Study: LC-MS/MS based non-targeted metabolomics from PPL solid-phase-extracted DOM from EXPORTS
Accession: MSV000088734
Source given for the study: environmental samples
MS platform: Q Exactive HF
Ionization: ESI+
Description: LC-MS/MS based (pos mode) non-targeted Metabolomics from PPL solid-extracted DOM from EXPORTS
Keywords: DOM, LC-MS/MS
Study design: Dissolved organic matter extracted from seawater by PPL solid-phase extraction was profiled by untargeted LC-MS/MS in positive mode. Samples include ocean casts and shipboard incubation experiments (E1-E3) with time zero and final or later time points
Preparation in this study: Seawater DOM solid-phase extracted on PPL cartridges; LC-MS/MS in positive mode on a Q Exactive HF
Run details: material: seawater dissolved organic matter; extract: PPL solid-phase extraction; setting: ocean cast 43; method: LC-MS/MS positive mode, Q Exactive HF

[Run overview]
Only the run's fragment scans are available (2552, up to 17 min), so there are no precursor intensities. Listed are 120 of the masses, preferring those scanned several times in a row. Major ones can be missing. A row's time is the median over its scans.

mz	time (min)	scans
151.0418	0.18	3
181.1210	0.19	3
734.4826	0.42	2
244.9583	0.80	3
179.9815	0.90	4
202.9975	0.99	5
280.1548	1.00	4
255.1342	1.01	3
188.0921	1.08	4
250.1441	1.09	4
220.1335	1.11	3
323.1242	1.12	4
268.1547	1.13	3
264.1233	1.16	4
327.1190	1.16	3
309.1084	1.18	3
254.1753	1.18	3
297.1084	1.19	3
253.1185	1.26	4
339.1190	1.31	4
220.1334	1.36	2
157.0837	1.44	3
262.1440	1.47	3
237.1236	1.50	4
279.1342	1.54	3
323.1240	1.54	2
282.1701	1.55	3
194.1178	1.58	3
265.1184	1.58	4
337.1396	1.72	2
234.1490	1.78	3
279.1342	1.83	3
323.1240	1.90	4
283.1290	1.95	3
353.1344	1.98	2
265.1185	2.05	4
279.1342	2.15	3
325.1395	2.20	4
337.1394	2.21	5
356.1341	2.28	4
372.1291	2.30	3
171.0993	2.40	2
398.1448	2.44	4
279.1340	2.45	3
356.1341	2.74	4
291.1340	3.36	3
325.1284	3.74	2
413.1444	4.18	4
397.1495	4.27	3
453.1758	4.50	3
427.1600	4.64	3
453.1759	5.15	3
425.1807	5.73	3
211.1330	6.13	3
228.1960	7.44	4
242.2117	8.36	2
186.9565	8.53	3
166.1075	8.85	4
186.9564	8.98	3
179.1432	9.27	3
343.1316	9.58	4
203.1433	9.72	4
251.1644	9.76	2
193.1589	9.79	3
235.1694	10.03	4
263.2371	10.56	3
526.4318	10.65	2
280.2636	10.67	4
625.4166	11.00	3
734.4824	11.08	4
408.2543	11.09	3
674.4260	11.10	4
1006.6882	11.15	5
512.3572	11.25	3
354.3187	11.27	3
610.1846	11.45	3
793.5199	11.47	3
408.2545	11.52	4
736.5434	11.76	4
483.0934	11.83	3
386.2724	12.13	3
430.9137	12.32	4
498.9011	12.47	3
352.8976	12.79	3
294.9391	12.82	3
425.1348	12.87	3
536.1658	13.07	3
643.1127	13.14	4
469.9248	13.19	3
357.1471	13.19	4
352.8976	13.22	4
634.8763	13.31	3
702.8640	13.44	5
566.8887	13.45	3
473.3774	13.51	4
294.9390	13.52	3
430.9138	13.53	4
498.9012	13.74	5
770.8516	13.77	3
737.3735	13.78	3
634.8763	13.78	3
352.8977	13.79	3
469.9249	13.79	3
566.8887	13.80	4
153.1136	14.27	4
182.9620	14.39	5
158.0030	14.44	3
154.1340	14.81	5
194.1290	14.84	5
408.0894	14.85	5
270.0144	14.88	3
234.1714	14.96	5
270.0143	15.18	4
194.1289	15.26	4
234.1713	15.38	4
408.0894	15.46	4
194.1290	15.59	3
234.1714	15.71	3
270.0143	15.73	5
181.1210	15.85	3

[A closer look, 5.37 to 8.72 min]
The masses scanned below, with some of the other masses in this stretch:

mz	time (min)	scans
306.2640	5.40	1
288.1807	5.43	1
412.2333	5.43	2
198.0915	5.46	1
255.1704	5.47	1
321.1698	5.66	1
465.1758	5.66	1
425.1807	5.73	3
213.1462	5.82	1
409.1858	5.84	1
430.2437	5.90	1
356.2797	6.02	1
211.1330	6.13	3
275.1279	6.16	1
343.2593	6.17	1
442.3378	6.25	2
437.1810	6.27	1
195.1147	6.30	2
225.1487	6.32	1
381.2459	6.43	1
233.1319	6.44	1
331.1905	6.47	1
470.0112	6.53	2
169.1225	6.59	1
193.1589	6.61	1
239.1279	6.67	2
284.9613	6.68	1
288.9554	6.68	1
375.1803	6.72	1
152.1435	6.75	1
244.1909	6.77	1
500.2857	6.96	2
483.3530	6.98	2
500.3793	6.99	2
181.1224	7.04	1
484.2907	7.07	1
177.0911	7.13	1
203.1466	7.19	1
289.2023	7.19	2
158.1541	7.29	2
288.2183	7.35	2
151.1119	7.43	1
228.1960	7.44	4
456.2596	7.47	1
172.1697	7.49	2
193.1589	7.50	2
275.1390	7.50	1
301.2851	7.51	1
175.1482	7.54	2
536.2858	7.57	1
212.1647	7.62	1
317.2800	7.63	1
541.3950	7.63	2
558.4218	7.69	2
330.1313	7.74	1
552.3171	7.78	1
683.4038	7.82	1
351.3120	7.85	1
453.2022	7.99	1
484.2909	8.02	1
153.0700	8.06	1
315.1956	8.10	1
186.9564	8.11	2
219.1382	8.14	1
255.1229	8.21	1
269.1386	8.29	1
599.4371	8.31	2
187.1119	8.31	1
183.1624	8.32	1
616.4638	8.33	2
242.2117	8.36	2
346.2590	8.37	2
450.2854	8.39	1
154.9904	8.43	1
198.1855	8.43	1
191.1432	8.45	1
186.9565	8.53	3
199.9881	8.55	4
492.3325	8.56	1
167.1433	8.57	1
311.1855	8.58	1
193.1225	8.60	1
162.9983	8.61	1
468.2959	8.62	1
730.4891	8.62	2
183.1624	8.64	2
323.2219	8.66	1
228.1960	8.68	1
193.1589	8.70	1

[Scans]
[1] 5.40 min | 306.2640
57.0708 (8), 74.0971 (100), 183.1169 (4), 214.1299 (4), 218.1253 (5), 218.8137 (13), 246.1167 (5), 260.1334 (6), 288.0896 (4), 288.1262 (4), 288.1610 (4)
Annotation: Ranked ion formulas (unconfirmed): C16H36NO4+, score 0.28. By mass alone: 74.0971 C4H12N+.

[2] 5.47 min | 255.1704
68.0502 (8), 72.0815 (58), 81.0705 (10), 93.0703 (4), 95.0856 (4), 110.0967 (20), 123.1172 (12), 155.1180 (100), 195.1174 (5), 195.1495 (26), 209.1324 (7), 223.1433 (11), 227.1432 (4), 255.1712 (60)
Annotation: C13H23N2O3+; most likely C13H22N2O3 as [M+H]+. No structure assigned.
Peaks:
- 255.1712 = precursor
- 195.1495 = C11H19N2O+
- 155.1180 = C8H15N2O+
- 123.1172 = C9H15+
- 110.0967 = C7H12N+
- 95.0856 = C7H11+
- 93.0703 = C7H9+
- 81.0705 = C6H9+
- 72.0815 = C4H10N+
- 68.0502 = C4H6N+

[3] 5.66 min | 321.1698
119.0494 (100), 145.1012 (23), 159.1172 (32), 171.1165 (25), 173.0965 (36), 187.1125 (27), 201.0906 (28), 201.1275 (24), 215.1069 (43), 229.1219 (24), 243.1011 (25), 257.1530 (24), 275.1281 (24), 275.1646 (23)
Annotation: C18H25O5+; most likely C18H24O5 as [M+H]+. No structure assigned.
Peaks:
- 275.1646 = C17H23O3+
- 275.1281 = C16H19O4+
- 215.1069 = C14H15O2+
- 201.1275 = C14H17O+
- 187.1125 = C13H15O+
- 173.0965 = C12H13O+
- 159.1172 = C12H15+
- 145.1012 = C11H13+
- 119.0494 = C8H7O+

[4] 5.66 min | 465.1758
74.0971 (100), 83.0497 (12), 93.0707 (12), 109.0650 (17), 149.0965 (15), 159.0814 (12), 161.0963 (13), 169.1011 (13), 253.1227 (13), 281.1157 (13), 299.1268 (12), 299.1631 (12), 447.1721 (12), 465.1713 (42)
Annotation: Ion formula probably C23H29O10+.
Peaks:
- 253.1227 = C17H17O2+
- 169.1011 = C13H13+
- 161.0963 = C11H13O+
- 159.0814 = C11H11O+
- 149.0965 = C10H13O+
- 109.0650 = C7H9O+
- 93.0707 = C7H9+
- 83.0497 = C5H7O+

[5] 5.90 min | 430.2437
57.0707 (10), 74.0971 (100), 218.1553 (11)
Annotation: Ranked ion formulas (unconfirmed): C21H36NO8+, score 0.83. Assuming C21H36NO8+: peaks explained: 218.1553 C14H20NO+, 57.0707 C4H9+.

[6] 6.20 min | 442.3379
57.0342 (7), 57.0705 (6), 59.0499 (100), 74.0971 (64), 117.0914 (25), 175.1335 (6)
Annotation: The ion is C21H48NO8+. Likely class: Organooxygen compounds.
Peaks:
- 175.1335 = C9H19O3+
- 117.0914 = C6H13O2+
- 59.0499 = C3H7O+
- 57.0705 = C4H9+
- 57.0342 = C3H5O+

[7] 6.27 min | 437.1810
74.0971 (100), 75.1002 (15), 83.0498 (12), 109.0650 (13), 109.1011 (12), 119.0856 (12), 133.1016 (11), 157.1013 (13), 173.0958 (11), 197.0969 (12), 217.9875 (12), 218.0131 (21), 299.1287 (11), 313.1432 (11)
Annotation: By mass alone: 133.1016 C10H13+, 119.0856 C9H11+, 109.0650 C7H9O+, 83.0498 C5H7O+, 74.0971 C4H12N+.

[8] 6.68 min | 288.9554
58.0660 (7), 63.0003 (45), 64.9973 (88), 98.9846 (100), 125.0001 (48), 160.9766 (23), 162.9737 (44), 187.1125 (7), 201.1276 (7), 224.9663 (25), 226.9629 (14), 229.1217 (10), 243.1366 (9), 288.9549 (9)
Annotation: No confident match or formula.

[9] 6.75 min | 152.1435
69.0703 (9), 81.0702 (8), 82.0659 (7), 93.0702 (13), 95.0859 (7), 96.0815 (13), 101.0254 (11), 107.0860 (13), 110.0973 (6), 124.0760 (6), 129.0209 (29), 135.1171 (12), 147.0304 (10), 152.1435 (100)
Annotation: The ion is C10H18N+.
Peaks:
- 152.1435 = precursor
- 135.1171 = C10H15+
- 110.0973 = C7H12N+
- 107.0860 = C8H11+
- 96.0815 = C6H10N+
- 95.0859 = C7H11+
- 93.0702 = C7H9+
- 82.0659 = C5H8N+
- 81.0702 = C6H9+
- 69.0703 = C5H9+

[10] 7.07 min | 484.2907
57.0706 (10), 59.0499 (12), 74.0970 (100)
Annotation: Ion formula probably C25H42NO8+. This ion alone may not settle the call.
Peaks:
- 74.0970 = C4H12N+
- 59.0499 = C3H7O+
- 57.0706 = C4H9+

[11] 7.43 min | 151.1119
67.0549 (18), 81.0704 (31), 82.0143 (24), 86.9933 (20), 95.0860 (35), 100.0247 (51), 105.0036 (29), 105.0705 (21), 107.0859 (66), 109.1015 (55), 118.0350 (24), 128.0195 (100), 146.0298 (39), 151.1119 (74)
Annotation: The ion is C10H15O+.

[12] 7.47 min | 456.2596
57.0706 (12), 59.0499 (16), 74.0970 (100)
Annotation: Ion formula probably C23H38NO8+. This ion alone may not settle the call.
Peaks:
- 74.0970 = C4H12N+
- 59.0499 = C3H7O+
- 57.0706 = C4H9+

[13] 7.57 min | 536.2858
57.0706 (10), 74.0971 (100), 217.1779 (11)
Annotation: Ranked ion formulas (unconfirmed): C28H42NO9+, score 0.35. By mass alone: 74.0971 C4H12N+.

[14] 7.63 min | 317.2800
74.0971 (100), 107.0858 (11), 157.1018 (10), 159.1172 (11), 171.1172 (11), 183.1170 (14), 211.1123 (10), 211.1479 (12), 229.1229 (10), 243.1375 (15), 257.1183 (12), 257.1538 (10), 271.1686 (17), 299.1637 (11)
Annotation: Ion formula probably C17H37N2O3+. This ion alone may not settle the call.
Peaks:
- 171.1172 = C13H15+
- 159.1172 = C12H15+
- 157.1018 = C12H13+
- 107.0858 = C8H11+
- 74.0971 = C4H12N+

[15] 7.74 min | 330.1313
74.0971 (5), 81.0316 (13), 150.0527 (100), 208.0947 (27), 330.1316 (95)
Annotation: Ion formula probably C16H21NNaO5+.
Peaks:
- 330.1316 = precursor
- 208.0947 = C9H15NNaO3+
- 150.0527 = C6H9NNaO2+
- 81.0316 = C3H6NaO+
- 74.0971 = C4H12N+

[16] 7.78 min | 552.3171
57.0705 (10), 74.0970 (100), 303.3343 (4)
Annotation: Ranked ion formulas (unconfirmed): C29H46NO9+, score 0.65. By mass alone: 74.0970 C4H12N+, 57.0705 C4H9+.

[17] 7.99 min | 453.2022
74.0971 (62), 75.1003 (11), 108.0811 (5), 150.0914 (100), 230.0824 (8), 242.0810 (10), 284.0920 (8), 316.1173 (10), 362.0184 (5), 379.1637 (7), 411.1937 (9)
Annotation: By mass alone: 150.0914 C9H12NO+, 108.0811 C7H10N+, 74.0971 C4H12N+.

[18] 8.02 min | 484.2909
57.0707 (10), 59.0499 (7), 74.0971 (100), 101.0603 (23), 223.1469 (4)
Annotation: Ranked ion formulas (unconfirmed): C25H42NO8+, score 0.56. Assuming C25H42NO8+: fragments: 101.0603 C5H9O2+, 59.0499 C3H7O+, 57.0707 C4H9+.

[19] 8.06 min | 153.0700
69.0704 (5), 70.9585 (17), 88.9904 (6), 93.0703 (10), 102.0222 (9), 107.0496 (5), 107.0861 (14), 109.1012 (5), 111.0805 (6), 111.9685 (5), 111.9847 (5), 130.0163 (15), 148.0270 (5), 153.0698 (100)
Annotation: The ion is C12H9+. Possibly formed in the source.

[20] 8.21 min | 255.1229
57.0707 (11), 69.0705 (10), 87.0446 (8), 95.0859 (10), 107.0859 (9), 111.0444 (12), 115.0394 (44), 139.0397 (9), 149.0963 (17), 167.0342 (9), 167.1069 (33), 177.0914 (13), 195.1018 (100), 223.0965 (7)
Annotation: C13H19O5+; most likely C13H18O5 as [M+H]+. No structure assigned.
Peaks:
- 223.0965 = C12H15O4+
- 195.1018 = C11H15O3+
- 177.0914 = C11H13O2+
- 167.1069 = C10H15O2+
- 167.0342 = C8H7O4+
- 149.0963 = C10H13O+
- 139.0397 = C7H7O3+
- 115.0394 = C5H7O3+
- 111.0444 = C6H7O2+
- 107.0859 = C8H11+
- 95.0859 = C7H11+
- 87.0446 = C4H7O2+
- 69.0705 = C5H9+
- 57.0707 = C4H9+

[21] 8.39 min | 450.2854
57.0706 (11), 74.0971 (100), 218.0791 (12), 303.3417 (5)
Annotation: Ion formula probably C25H40NO6+. This scan alone may not settle the call.
Peaks:
- 57.0706 = C4H9+

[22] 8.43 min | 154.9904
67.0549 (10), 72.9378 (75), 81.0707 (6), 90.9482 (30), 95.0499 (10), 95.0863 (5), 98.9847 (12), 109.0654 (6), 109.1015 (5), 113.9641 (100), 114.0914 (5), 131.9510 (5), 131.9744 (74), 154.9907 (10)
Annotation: Reads as inorganic or metal-containing ion.

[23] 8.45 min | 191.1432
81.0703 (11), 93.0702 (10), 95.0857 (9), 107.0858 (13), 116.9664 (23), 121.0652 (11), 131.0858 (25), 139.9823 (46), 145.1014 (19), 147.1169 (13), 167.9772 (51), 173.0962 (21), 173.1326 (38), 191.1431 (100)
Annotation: The ion is C13H19O+.
Peaks:
- 191.1431 = precursor
- 173.1326 = C13H17+
- 147.1169 = C11H15+
- 145.1014 = C11H13+
- 131.0858 = C10H11+
- 121.0652 = C8H9O+
- 107.0858 = C8H11+
- 95.0857 = C7H11+
- 93.0702 = C7H9+
- 81.0703 = C6H9+

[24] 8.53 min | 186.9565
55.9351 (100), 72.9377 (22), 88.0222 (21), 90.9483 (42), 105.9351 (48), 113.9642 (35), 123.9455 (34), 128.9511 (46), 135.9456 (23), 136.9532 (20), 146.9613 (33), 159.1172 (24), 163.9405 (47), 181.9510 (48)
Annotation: Reads as inorganic or metal-containing ion.

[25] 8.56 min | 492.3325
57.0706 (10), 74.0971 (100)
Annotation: Ranked ion formulas (unconfirmed): C28H46NO6+, score 0.37. By mass alone: 74.0971 C4H12N+.

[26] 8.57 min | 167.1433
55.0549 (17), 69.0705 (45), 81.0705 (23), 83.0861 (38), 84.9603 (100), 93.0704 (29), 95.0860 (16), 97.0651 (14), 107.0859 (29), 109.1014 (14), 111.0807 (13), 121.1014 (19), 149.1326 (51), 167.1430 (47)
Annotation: The ion is C11H19O+.
Peaks:
- 167.1430 = precursor
- 149.1326 = C11H17+
- 121.1014 = C9H13+
- 111.0807 = C7H11O+
- 109.1014 = C8H13+
- 107.0859 = C8H11+
- 97.0651 = C6H9O+
- 95.0860 = C7H11+
- 93.0704 = C7H9+
- 83.0861 = C6H11+
- 81.0705 = C6H9+
- 69.0705 = C5H9+
- 55.0549 = C4H7+

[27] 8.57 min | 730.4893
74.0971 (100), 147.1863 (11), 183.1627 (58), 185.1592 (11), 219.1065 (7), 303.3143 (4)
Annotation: Ranked ion formulas (unconfirmed): C42H68NO9+, score 0.29. By mass alone: 74.0971 C4H12N+.

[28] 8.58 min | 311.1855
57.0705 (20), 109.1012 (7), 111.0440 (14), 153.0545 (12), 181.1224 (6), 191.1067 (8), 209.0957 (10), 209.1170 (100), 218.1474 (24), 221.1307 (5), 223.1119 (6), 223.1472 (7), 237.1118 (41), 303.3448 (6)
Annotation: The ion is C17H27O5+. This scan alone may not settle the call.

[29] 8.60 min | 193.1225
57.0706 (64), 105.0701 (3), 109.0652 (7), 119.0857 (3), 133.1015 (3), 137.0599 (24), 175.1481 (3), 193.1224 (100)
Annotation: C12H17O2+; most likely C12H16O2 as [M+H]+. No structure assigned.
Peaks:
- 193.1224 = precursor
- 137.0599 = C8H9O2+
- 133.1015 = C10H13+
- 119.0857 = C9H11+
- 109.0652 = C7H9O+
- 105.0701 = C8H9+
- 57.0706 = C4H9+

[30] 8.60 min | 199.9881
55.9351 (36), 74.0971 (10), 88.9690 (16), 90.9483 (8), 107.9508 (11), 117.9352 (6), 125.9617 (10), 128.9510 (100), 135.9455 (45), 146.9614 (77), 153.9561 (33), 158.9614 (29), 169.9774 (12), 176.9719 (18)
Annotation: Reads as inorganic or metal-containing ion.

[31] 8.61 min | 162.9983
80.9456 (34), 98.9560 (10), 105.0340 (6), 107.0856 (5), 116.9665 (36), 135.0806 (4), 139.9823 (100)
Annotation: Reads as inorganic or metal-containing ion. This scan alone may not settle the call.

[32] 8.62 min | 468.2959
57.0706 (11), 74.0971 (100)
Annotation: Ion formula probably C25H42NO7+.
Peaks:
- 74.0971 = C4H12N+
- 57.0706 = C4H9+

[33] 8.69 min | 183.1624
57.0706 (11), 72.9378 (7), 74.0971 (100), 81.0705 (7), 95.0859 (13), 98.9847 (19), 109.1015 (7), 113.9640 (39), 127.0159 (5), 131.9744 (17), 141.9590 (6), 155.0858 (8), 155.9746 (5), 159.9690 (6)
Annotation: By mass alone: 109.1015 C8H13+, 74.0971 C4H12N+.

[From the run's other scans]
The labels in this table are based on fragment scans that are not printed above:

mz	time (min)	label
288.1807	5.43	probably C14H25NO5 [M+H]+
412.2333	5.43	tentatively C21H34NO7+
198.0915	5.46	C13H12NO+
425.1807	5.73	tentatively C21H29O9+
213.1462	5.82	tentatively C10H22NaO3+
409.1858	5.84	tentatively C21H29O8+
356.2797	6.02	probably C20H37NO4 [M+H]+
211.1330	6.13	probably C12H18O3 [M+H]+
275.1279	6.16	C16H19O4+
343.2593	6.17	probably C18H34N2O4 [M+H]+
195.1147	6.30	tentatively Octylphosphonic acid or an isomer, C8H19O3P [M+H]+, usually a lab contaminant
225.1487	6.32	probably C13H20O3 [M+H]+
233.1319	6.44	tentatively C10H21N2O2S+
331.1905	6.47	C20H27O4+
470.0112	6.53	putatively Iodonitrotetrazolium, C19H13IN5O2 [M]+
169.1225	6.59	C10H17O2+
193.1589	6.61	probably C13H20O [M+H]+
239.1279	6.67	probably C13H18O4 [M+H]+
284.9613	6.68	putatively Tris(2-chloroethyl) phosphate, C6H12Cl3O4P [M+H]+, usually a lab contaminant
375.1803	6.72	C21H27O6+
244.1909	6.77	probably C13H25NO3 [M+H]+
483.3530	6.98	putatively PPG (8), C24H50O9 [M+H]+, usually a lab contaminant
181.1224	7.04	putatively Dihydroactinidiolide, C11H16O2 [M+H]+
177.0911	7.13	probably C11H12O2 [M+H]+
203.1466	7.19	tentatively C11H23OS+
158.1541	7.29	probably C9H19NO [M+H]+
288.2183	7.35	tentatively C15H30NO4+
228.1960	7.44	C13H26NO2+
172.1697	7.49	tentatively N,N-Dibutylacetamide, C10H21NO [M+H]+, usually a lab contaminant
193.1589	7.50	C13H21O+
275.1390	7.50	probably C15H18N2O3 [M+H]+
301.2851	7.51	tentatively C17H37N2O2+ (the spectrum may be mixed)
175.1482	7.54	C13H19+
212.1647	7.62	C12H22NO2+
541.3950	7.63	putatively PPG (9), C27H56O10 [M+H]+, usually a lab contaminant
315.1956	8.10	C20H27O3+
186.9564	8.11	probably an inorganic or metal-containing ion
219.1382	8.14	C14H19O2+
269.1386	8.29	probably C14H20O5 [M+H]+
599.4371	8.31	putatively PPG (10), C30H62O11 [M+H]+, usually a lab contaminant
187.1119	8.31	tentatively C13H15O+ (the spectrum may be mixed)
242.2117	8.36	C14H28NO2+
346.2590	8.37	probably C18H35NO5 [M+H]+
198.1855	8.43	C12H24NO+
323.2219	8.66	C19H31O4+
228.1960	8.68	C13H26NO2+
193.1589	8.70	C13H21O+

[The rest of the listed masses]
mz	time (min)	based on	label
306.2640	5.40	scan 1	no label
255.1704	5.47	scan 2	probably C13H22N2O3 [M+H]+
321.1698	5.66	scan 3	probably C18H24O5 [M+H]+
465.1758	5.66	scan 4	tentatively C23H29O10+
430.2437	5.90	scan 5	no label
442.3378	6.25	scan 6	C21H48NO8+
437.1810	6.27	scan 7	no label
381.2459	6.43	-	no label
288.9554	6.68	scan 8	no label
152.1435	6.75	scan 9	C10H18N+
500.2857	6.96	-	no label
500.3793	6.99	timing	probably [M+NH4]+ of the molecule that gives 483.3530 (putatively PPG (8)), usually a lab contaminant
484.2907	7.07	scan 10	tentatively C25H42NO8+
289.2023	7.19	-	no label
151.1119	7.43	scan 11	probably C10H15O+
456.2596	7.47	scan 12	tentatively C23H38NO8+
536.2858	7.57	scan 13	no label
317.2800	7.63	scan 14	tentatively C17H37N2O3+
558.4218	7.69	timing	probably [M+NH4]+ of the molecule that gives 541.3950 (putatively PPG (9)), usually a lab contaminant
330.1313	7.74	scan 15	tentatively C16H21NNaO5+
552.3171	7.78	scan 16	no label
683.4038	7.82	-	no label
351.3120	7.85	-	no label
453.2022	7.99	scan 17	no label
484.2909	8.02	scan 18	no label
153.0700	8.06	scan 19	probably C12H9+
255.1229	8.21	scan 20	probably C13H18O5 [M+H]+
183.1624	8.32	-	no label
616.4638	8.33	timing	probably [M+NH4]+ of the molecule that gives 599.4371 (putatively PPG (10)), usually a lab contaminant
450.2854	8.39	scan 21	tentatively C25H40NO6+
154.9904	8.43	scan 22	probably an inorganic or metal-containing ion
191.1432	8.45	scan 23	C13H19O+
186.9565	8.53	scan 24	probably an inorganic or metal-containing ion
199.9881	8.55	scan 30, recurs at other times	probably an inorganic or metal-containing ion (perhaps background, or a peak's tail)
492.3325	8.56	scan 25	no label
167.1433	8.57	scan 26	C11H19O+
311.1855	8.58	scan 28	probably C17H27O5+
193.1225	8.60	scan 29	probably C12H16O2 [M+H]+
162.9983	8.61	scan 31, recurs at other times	probably an inorganic or metal-containing ion (perhaps background, or a peak's tail)
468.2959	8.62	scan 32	tentatively C25H42NO7+
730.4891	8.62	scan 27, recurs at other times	no label (perhaps background, or a peak's tail)
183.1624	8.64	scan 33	no label

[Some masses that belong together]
- At 6.98 min, 2 masses probably come from one molecule, putatively PPG (8) (C24H50O9), usually a lab contaminant: 483.3530 [M+H]+ and 500.3793 [M+NH4]+.
- At 7.63 min, 2 masses probably come from one molecule, putatively PPG (9) (C27H56O10), usually a lab contaminant: 541.3950 [M+H]+ and 558.4218 [M+NH4]+.
- At 8.31 min, 2 masses probably come from one molecule, putatively PPG (10) (C30H62O11), usually a lab contaminant: 599.4371 [M+H]+ and 616.4638 [M+NH4]+.